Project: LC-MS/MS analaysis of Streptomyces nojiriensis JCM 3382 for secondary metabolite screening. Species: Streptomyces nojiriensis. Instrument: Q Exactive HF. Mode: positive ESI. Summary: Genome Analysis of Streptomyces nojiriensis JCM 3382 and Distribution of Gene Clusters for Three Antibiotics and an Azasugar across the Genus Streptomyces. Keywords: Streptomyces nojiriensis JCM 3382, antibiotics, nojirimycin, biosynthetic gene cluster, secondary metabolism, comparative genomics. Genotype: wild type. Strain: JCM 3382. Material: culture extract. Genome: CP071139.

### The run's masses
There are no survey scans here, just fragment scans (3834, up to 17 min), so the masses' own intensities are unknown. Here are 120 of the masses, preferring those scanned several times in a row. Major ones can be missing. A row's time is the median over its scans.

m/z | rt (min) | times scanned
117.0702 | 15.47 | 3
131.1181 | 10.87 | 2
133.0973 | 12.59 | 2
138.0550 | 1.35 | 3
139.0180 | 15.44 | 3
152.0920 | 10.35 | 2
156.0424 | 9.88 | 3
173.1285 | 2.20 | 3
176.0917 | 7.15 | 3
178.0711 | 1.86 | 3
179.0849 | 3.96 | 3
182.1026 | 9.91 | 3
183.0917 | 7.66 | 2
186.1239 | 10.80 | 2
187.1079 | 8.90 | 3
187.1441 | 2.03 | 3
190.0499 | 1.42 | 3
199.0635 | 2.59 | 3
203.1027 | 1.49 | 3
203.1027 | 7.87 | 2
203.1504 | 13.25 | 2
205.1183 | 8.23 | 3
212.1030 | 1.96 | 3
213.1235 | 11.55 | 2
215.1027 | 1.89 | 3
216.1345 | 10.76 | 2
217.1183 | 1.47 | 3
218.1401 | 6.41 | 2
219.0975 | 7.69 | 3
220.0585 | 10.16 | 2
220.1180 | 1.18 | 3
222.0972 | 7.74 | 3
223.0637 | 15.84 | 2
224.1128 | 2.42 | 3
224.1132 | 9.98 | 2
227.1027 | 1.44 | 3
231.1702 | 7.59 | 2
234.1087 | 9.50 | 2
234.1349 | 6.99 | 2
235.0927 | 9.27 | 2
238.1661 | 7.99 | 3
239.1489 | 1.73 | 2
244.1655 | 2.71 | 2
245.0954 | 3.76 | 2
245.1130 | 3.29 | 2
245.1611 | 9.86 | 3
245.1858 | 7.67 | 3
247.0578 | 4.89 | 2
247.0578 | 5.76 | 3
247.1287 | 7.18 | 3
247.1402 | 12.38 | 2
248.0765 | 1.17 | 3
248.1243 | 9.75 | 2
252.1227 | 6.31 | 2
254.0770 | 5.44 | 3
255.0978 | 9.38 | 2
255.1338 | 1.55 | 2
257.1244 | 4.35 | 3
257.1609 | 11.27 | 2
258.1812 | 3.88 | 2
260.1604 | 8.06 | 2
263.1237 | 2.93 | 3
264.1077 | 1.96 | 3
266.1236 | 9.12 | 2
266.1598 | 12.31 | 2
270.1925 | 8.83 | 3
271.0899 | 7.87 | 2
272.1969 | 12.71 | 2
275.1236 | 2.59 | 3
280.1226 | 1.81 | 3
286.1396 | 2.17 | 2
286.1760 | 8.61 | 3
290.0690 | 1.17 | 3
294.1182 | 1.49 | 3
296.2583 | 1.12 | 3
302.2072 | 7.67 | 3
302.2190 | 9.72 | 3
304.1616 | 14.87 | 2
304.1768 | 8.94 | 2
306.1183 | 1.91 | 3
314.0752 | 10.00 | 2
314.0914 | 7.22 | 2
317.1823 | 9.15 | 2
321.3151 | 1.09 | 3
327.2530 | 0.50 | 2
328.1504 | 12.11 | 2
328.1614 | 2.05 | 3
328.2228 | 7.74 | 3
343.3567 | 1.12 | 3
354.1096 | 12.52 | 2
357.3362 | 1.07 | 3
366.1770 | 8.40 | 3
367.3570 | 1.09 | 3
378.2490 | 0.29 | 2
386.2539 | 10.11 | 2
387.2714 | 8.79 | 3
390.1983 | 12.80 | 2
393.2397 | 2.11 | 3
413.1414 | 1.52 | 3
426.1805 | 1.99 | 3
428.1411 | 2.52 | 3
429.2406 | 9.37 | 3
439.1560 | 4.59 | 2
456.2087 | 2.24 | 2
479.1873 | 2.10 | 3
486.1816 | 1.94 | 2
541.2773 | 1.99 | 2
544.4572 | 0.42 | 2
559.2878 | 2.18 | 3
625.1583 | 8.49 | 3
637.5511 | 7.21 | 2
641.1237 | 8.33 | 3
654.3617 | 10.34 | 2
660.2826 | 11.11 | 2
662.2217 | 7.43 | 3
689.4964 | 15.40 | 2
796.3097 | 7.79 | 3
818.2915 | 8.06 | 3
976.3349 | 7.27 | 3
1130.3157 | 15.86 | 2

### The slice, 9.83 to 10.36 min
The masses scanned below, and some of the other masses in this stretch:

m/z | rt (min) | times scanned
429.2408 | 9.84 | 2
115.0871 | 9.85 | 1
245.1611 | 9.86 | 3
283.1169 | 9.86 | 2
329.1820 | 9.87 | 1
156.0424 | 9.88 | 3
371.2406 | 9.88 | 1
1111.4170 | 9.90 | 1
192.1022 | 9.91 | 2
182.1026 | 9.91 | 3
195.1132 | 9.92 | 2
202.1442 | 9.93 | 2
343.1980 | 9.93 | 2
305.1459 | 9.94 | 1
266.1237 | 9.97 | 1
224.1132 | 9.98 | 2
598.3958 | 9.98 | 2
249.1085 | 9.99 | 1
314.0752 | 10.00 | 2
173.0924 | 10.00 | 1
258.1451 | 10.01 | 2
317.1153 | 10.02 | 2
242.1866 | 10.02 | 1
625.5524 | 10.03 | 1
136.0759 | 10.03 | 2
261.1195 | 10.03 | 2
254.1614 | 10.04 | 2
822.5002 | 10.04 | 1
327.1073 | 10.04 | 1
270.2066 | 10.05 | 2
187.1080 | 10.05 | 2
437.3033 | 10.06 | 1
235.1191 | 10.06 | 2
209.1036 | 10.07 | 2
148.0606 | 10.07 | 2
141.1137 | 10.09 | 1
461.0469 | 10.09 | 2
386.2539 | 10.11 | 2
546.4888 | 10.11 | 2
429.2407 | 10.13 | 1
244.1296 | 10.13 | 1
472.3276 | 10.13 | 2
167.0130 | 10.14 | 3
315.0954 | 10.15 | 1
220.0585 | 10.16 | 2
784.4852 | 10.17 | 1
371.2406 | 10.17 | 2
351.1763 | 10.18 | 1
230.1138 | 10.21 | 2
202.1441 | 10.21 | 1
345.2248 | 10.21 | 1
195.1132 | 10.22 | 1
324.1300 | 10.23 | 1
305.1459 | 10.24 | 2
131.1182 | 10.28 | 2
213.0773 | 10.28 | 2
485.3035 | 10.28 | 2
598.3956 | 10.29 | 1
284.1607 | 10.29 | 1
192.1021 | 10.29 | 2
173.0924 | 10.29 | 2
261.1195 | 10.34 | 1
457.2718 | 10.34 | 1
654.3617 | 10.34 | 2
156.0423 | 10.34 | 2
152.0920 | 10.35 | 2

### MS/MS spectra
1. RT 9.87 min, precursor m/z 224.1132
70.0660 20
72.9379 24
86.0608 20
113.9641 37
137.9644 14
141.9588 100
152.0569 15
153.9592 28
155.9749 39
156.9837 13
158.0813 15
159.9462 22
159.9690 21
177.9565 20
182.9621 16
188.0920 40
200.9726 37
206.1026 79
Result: Mass differences fit H2O to 206.1026, 2 H2O to 188.0920. Best ion formula, uncertain: C8H18NO6+. The call may need more than this one scan. Much of the strong signal is not assigned to this ion.

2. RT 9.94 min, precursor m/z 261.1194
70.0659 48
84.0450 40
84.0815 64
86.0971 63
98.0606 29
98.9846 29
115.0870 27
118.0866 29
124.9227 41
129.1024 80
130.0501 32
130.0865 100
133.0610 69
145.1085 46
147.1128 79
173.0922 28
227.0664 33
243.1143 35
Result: Fragments: 130.0865 C6H12NO2+, 129.1024 C6H13N2O+. Ion C9H17N4O5+, likely [M+H]+ of C9H16N4O5; structure open. Estimated probability 0.98. Class: Carboxylic acids and derivatives.

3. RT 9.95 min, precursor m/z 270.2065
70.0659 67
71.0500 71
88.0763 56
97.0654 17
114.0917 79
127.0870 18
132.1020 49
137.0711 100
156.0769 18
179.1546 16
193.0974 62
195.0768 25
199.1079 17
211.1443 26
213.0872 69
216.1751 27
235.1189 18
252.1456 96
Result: Mass differences fit 3 H2O to 216.1751. Small ions: 132.1020 C6H14NO2+, 114.0917 C6H12NO+, 97.0654 C6H9O+, 88.0763 C4H10NO+.

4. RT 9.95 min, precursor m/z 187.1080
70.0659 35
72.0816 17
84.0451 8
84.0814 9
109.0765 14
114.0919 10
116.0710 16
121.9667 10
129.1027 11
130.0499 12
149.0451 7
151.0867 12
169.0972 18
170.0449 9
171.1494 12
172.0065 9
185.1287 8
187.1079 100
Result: Mass differences fit H2O to 169.0972, 2 H2O to 151.0867. Ion C8H15N2O3+, likely [M+H]+ of C8H14N2O3; structure open. Estimated probability 0.86.
Chance of each structure for C8H14N2O3 [M+H]+: 0.21 Alanyl-proline, CC(N)C(=O)N1CCCC1C(=O)O; 0.79 something else

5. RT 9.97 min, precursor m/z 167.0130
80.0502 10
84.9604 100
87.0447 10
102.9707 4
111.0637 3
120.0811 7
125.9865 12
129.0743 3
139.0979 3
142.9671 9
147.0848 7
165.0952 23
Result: Reads as inorganic or metal-containing ion. This scan alone may not settle the call. Estimated probability 0.78.

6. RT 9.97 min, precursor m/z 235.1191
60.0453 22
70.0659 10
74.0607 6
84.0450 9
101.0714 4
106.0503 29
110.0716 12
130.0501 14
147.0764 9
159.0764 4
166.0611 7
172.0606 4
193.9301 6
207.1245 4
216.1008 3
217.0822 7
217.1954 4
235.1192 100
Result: Mass differences fit CO to 207.1245. Fragments: 110.0716 C5H8N3+, 84.0450 C4H6NO+, 70.0659 C4H8N+, 60.0453 C2H6NO+. Ion formula C11H15N4O2+; adduct and structure open. Estimated probability 1.00. Class: Carboxylic acids and derivatives.

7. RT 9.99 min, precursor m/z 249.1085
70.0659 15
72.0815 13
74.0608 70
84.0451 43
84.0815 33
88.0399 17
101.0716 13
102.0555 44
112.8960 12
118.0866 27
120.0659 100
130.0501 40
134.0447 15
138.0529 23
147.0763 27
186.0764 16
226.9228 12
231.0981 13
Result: Assigned product ions: 120.0659 C4H10NO3+, 74.0608 C3H8NO+. Ion C9H17N2O6+, likely [M+H]+ of C9H16N2O6; structure open. Estimated probability 0.98. Class: Carboxylic acids and derivatives.
Chance of each structure for C9H16N2O6 [M+H]+: 0.44 gamma-glutamylthreonine, CC(O)C(NC(=O)CCC(N)C(=O)O)C(=O)O; 0.56 something else

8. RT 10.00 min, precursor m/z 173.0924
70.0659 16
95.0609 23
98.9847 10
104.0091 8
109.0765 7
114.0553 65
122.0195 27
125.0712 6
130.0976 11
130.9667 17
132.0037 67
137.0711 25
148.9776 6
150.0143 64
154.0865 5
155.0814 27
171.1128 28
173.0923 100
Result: Mass differences fit H2O to 155.0814, 2 H2O to 137.0711, CH2O2 + H2O to 109.0765. Small ions: 125.0712 C6H9N2O+, 114.0553 C5H8NO2+, 109.0765 C6H9N2+, 95.0609 C5H7N2+.

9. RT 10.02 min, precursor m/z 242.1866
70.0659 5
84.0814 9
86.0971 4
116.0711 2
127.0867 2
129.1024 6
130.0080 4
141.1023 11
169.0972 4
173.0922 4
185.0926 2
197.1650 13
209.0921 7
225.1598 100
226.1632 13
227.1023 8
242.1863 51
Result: Assigned product ions: 225.1598 C12H21N2O2+, 197.1650 C11H21N2O+, 141.1023 C7H13N2O+, 84.0814 C5H10N+. Ion C12H24N3O2+, likely [M+H]+ of C12H23N3O2; structure open. Estimated probability 0.73.
Chance of each structure for C12H23N3O2 [M+H]+: 0.40 3-(4-aminobutyl)-6-(2-methylpropyl)piperazine-2,5-dione, CC(C)CC1NC(=O)C(CCCCN)NC1=O; 0.10 3-(4-aminobutyl)-6-[(2S)-butan-2-yl]piperazine-2,5-dione, CCC(C)C1NC(=O)C(CCCCN)NC1=O (in silico); 0.50 something else

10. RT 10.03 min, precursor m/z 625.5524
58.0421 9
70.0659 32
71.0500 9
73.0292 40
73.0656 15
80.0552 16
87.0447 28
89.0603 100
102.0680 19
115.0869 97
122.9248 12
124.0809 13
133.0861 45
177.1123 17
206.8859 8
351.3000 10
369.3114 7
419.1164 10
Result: Small ions: 133.0861 C6H13O3+, 115.0869 C5H11N2O+, 89.0603 C4H9O2+, 87.0447 C4H7O2+. Commonly read as 133.0861 (polyethylene glycol unit), 89.0603 (polyethylene glycol unit), though other structures fit.

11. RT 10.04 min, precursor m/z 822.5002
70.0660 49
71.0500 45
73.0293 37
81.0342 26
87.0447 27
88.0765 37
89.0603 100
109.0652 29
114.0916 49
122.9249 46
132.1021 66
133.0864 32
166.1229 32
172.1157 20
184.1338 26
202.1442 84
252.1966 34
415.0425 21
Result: Peaks explained: 202.1442 C10H20NO3+, 73.0293 C3H5O2+, 71.0500 C4H7O+. Best ion formula, uncertain: C44H72NO13+. Estimated probability 0.68.

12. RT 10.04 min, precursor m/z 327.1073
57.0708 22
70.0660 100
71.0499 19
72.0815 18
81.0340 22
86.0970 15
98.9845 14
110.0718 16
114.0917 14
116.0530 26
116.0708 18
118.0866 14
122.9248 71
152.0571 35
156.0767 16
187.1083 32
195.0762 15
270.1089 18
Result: Small ions: 116.0708 C5H10NO2+, 114.0917 C6H12NO+, 110.0718 C5H8N3+, 86.0970 C5H12N+, 81.0340 C5H5O+. Commonly read as 110.0718 (histidine immonium), though other structures fit.

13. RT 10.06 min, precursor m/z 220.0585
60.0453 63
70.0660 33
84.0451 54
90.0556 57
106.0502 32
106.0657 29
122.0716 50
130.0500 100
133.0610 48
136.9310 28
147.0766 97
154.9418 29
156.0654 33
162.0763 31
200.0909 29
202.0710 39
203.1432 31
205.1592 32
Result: Small ions: 130.0500 C5H8NO3+, 106.0657 C7H8N+, 106.0502 C3H8NO3+, 90.0556 C3H8NO2+, 84.0451 C4H6NO+. Commonly read as 84.0451 (glutamate or glutamine fragment), though other structures fit.

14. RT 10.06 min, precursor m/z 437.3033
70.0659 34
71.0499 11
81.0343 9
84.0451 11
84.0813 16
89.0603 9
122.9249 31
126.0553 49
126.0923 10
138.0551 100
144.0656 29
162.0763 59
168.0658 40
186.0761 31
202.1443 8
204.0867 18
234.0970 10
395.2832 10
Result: Small ions: 168.0658 C8H10NO3+, 162.0763 C6H12NO4+, 144.0656 C6H10NO3+, 138.0551 C7H8NO2+, 126.0553 C6H8NO2+.

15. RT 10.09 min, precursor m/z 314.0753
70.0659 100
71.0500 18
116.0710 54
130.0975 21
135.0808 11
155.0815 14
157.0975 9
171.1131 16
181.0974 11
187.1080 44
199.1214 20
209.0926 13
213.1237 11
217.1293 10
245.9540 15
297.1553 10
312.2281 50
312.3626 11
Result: Ion C10H17KN3O6+, likely [M+K]+ of C10H17N3O6; structure open. Another ion of the same compound would help confirm this. Estimated probability 0.79.

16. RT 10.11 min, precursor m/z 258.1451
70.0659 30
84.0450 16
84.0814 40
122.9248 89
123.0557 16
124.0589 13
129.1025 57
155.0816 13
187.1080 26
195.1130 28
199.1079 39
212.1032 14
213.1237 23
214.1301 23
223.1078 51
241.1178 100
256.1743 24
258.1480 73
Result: Mass differences fit H2O + NH3 to 223.1078, CH3NO to 213.1237, C2H6O to 212.1032, C5H7NO3 to 129.1025. Small ions: 155.0816 C7H11N2O2+, 129.1025 C6H13N2O+, 123.0557 C6H7N2O+, 84.0814 C5H10N+, 84.0450 C4H6NO+. Commonly read as 84.0814 (lysine or pipecolate immonium), 84.0450 (glutamate or glutamine fragment), though other structures fit.

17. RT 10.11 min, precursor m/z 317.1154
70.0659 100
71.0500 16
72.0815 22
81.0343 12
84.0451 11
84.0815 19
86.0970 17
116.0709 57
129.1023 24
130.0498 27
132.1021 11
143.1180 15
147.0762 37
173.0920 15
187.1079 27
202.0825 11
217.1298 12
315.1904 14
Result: Small ions: 130.0498 C5H8NO3+, 129.1023 C6H13N2O+, 116.0709 C5H10NO2+, 86.0970 C5H12N+, 84.0815 C5H10N+. Commonly read as 86.0970 (leucine or isoleucine immonium), 84.0815 (lysine or pipecolate immonium), though other structures fit.

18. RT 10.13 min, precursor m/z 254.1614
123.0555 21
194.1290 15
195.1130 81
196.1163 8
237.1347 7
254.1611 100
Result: Fragment formulas: 195.1130 C10H15N2O2+, 194.1290 C10H16N3O+, 123.0555 C6H7N2O+. Ion formula C11H20N5O2+; adduct and structure open. Estimated probability 0.99.

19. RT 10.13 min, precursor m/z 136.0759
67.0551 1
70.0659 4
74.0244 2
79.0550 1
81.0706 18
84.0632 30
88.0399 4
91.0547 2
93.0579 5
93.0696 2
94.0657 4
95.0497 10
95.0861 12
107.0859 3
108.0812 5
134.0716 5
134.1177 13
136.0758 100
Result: Mass differences fit CO to 108.0812, C2H2O to 94.0657. Fragment formulas: 108.0812 C7H10N+, 95.0497 C6H7O+, 94.0657 C6H8N+, 93.0696 C7H9+, 81.0706 C6H9+, 70.0659 C4H8N+. Ion formula C8H10NO+; adduct and structure open.

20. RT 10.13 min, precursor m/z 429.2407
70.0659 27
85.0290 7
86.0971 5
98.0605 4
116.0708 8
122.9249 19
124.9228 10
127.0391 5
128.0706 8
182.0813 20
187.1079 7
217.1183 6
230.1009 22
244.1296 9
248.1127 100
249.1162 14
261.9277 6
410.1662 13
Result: Small ions: 128.0706 C6H10NO2+, 116.0708 C5H10NO2+, 86.0971 C5H12N+, 85.0290 C4H5O2+.

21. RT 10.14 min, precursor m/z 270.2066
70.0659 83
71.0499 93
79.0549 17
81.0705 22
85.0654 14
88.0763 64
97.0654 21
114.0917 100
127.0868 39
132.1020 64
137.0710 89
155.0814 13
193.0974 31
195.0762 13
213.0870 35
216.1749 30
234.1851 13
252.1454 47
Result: Fragments: 216.1749 C15H22N+, 132.1020 C6H14NO2+, 114.0917 C6H12NO+, 88.0763 C4H10NO+, 71.0499 C4H7O+, 70.0659 C4H8N+. Ion formula C15H28NO3+; adduct and structure open. Estimated probability 0.96.

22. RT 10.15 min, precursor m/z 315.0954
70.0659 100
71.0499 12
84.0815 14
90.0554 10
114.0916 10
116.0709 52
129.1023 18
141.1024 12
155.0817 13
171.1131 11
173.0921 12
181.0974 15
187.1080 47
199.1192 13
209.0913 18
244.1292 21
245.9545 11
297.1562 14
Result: Small ions: 173.0921 C7H13N2O3+, 155.0817 C7H11N2O2+, 141.1024 C7H13N2O+, 129.1023 C6H13N2O+, 116.0709 C5H10NO2+.

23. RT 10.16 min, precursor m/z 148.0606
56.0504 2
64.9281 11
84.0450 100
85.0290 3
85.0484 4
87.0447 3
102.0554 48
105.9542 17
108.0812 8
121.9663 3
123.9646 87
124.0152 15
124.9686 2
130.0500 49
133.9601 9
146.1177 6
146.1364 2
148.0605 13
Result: Assigned ions: 130.0500 C5H8NO3+, 102.0554 C4H8NO2+, 84.0450 C4H6NO+. [M+H]+ of C5H9NO4: glutamic acid, NC(CCC(=O)O)C(=O)O. Estimated probability 0.93. Class: Carboxylic acids and derivatives.
Chance of each structure for C5H9NO4 [M+H]+: 0.93 glutamic acid, NC(CCC(=O)O)C(=O)O; 0.07 something else

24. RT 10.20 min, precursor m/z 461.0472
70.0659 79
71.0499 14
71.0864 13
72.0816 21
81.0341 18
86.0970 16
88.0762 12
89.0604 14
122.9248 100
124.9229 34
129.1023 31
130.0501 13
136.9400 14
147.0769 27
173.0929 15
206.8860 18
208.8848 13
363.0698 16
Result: Small ions: 173.0929 C7H13N2O3+, 147.0769 C5H11N2O3+, 129.1023 C6H13N2O+, 86.0970 C5H12N+, 81.0341 C5H5O+. Commonly read as 86.0970 (leucine or isoleucine immonium), though other structures fit.

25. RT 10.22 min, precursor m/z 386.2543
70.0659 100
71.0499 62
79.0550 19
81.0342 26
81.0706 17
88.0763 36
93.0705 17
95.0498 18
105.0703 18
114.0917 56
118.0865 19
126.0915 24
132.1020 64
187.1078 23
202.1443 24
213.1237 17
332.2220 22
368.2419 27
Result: Fragment formulas: 132.1020 C6H14NO2+, 114.0917 C6H12NO+, 88.0763 C4H10NO+, 81.0342 C5H5O+, 71.0499 C4H7O+, 70.0659 C4H8N+. Ion C20H36NO6+, likely [M+H]+ of C20H35NO6; structure open. Estimated probability 0.90.

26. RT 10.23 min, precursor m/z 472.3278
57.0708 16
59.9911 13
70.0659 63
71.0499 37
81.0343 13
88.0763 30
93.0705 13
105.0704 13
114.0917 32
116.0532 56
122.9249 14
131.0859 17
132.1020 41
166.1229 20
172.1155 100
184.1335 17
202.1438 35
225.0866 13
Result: Small ions: 166.1229 C10H16NO+, 132.1020 C6H14NO2+, 131.0859 C10H11+, 114.0917 C6H12NO+, 88.0763 C4H10NO+.

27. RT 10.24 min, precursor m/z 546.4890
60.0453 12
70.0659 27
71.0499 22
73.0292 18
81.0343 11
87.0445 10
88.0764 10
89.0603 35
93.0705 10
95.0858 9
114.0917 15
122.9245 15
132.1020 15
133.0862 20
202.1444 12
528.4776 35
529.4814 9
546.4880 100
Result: Small ions: 133.0862 C6H13O3+, 132.1020 C6H14NO2+, 114.0917 C6H12NO+, 89.0603 C4H9O2+, 88.0764 C4H10NO+. Commonly read as 133.0862 (polyethylene glycol unit), 89.0603 (polyethylene glycol unit), though other structures fit.

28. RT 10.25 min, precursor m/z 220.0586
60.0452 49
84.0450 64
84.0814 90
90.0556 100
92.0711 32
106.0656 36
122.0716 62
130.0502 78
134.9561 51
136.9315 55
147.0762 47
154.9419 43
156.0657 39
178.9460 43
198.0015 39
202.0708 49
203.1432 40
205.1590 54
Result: Small ions: 156.0657 C7H10NO3+, 130.0502 C5H8NO3+, 90.0556 C3H8NO2+, 84.0814 C5H10N+, 84.0450 C4H6NO+. Commonly read as 84.0814 (lysine or pipecolate immonium), 84.0450 (glutamate or glutamine fragment), though other structures fit.

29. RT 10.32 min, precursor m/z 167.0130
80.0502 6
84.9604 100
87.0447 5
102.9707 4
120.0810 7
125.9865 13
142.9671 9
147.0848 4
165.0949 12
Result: Reads as inorganic or metal-containing ion. Estimated probability 0.80.

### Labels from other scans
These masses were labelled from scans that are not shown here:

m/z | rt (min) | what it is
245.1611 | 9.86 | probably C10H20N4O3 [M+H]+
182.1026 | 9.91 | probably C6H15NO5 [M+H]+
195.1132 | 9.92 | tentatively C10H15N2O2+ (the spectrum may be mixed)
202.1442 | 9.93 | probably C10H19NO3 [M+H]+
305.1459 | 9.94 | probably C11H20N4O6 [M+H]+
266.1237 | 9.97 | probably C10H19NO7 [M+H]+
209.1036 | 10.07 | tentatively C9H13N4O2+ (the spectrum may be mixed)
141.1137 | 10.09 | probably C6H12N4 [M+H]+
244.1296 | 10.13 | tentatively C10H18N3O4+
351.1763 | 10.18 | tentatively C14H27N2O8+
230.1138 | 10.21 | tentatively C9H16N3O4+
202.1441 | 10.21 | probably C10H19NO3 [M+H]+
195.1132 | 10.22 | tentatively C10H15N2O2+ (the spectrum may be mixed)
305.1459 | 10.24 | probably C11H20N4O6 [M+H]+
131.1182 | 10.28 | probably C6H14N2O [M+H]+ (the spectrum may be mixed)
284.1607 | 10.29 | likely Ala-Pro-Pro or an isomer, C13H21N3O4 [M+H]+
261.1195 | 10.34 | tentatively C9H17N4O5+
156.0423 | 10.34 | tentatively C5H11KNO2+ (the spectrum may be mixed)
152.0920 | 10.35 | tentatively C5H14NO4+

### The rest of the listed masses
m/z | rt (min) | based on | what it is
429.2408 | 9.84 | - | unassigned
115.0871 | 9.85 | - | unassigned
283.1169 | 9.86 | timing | probably [M+K]+ of the molecule that gives 245.1611 (C10H20N4O3)
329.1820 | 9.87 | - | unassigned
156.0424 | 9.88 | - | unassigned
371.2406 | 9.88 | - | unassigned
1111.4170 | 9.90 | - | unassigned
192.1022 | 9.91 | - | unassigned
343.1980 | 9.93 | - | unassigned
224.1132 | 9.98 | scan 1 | tentatively C8H18NO6+ (the spectrum may be mixed)
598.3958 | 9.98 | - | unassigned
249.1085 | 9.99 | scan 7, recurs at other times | probably C9H16N2O6 [M+H]+ (perhaps background, or a peak's tail)
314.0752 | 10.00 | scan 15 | probably C10H17N3O6 [M+K]+
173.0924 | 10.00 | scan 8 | unassigned
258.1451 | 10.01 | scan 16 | unassigned
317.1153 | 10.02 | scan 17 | unassigned
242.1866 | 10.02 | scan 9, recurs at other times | probably C12H23N3O2 [M+H]+ (perhaps background, or a peak's tail)
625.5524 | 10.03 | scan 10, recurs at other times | unassigned (perhaps background, or a peak's tail)
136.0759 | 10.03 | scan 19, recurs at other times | probably C8H10NO+ (perhaps background, or a peak's tail)
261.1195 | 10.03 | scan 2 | probably C9H16N4O5 [M+H]+
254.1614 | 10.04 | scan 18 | C11H20N5O2+
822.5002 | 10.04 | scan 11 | tentatively C44H72NO13+
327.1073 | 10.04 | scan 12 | unassigned
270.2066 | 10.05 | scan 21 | C15H28NO3+
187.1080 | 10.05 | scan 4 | probably C8H14N2O3 [M+H]+
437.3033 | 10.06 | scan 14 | unassigned
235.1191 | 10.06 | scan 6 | C11H15N4O2+
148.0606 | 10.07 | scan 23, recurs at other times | glutamic acid, C5H9NO4 [M+H]+ (perhaps background, or a peak's tail)
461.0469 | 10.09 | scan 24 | unassigned
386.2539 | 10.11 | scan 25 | probably C20H35NO6 [M+H]+
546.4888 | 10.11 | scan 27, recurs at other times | unassigned (perhaps background, or a peak's tail)
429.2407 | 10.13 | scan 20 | unassigned
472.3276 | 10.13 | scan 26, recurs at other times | unassigned (perhaps background, or a peak's tail)
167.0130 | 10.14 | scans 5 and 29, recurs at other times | probably an inorganic or metal-containing ion (perhaps background, or a peak's tail)
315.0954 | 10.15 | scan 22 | unassigned
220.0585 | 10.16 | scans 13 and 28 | unassigned
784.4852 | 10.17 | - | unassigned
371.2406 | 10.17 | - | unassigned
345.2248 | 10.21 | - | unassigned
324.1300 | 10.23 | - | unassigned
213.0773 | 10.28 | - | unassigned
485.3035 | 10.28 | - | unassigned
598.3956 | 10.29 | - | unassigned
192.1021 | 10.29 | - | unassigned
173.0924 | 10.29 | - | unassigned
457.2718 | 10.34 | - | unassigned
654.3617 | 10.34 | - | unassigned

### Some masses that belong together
- At 9.86 min, 2 masses probably come from one molecule, C10H20N4O3: 245.1611 [M+H]+ and 283.1169 [M+K]+.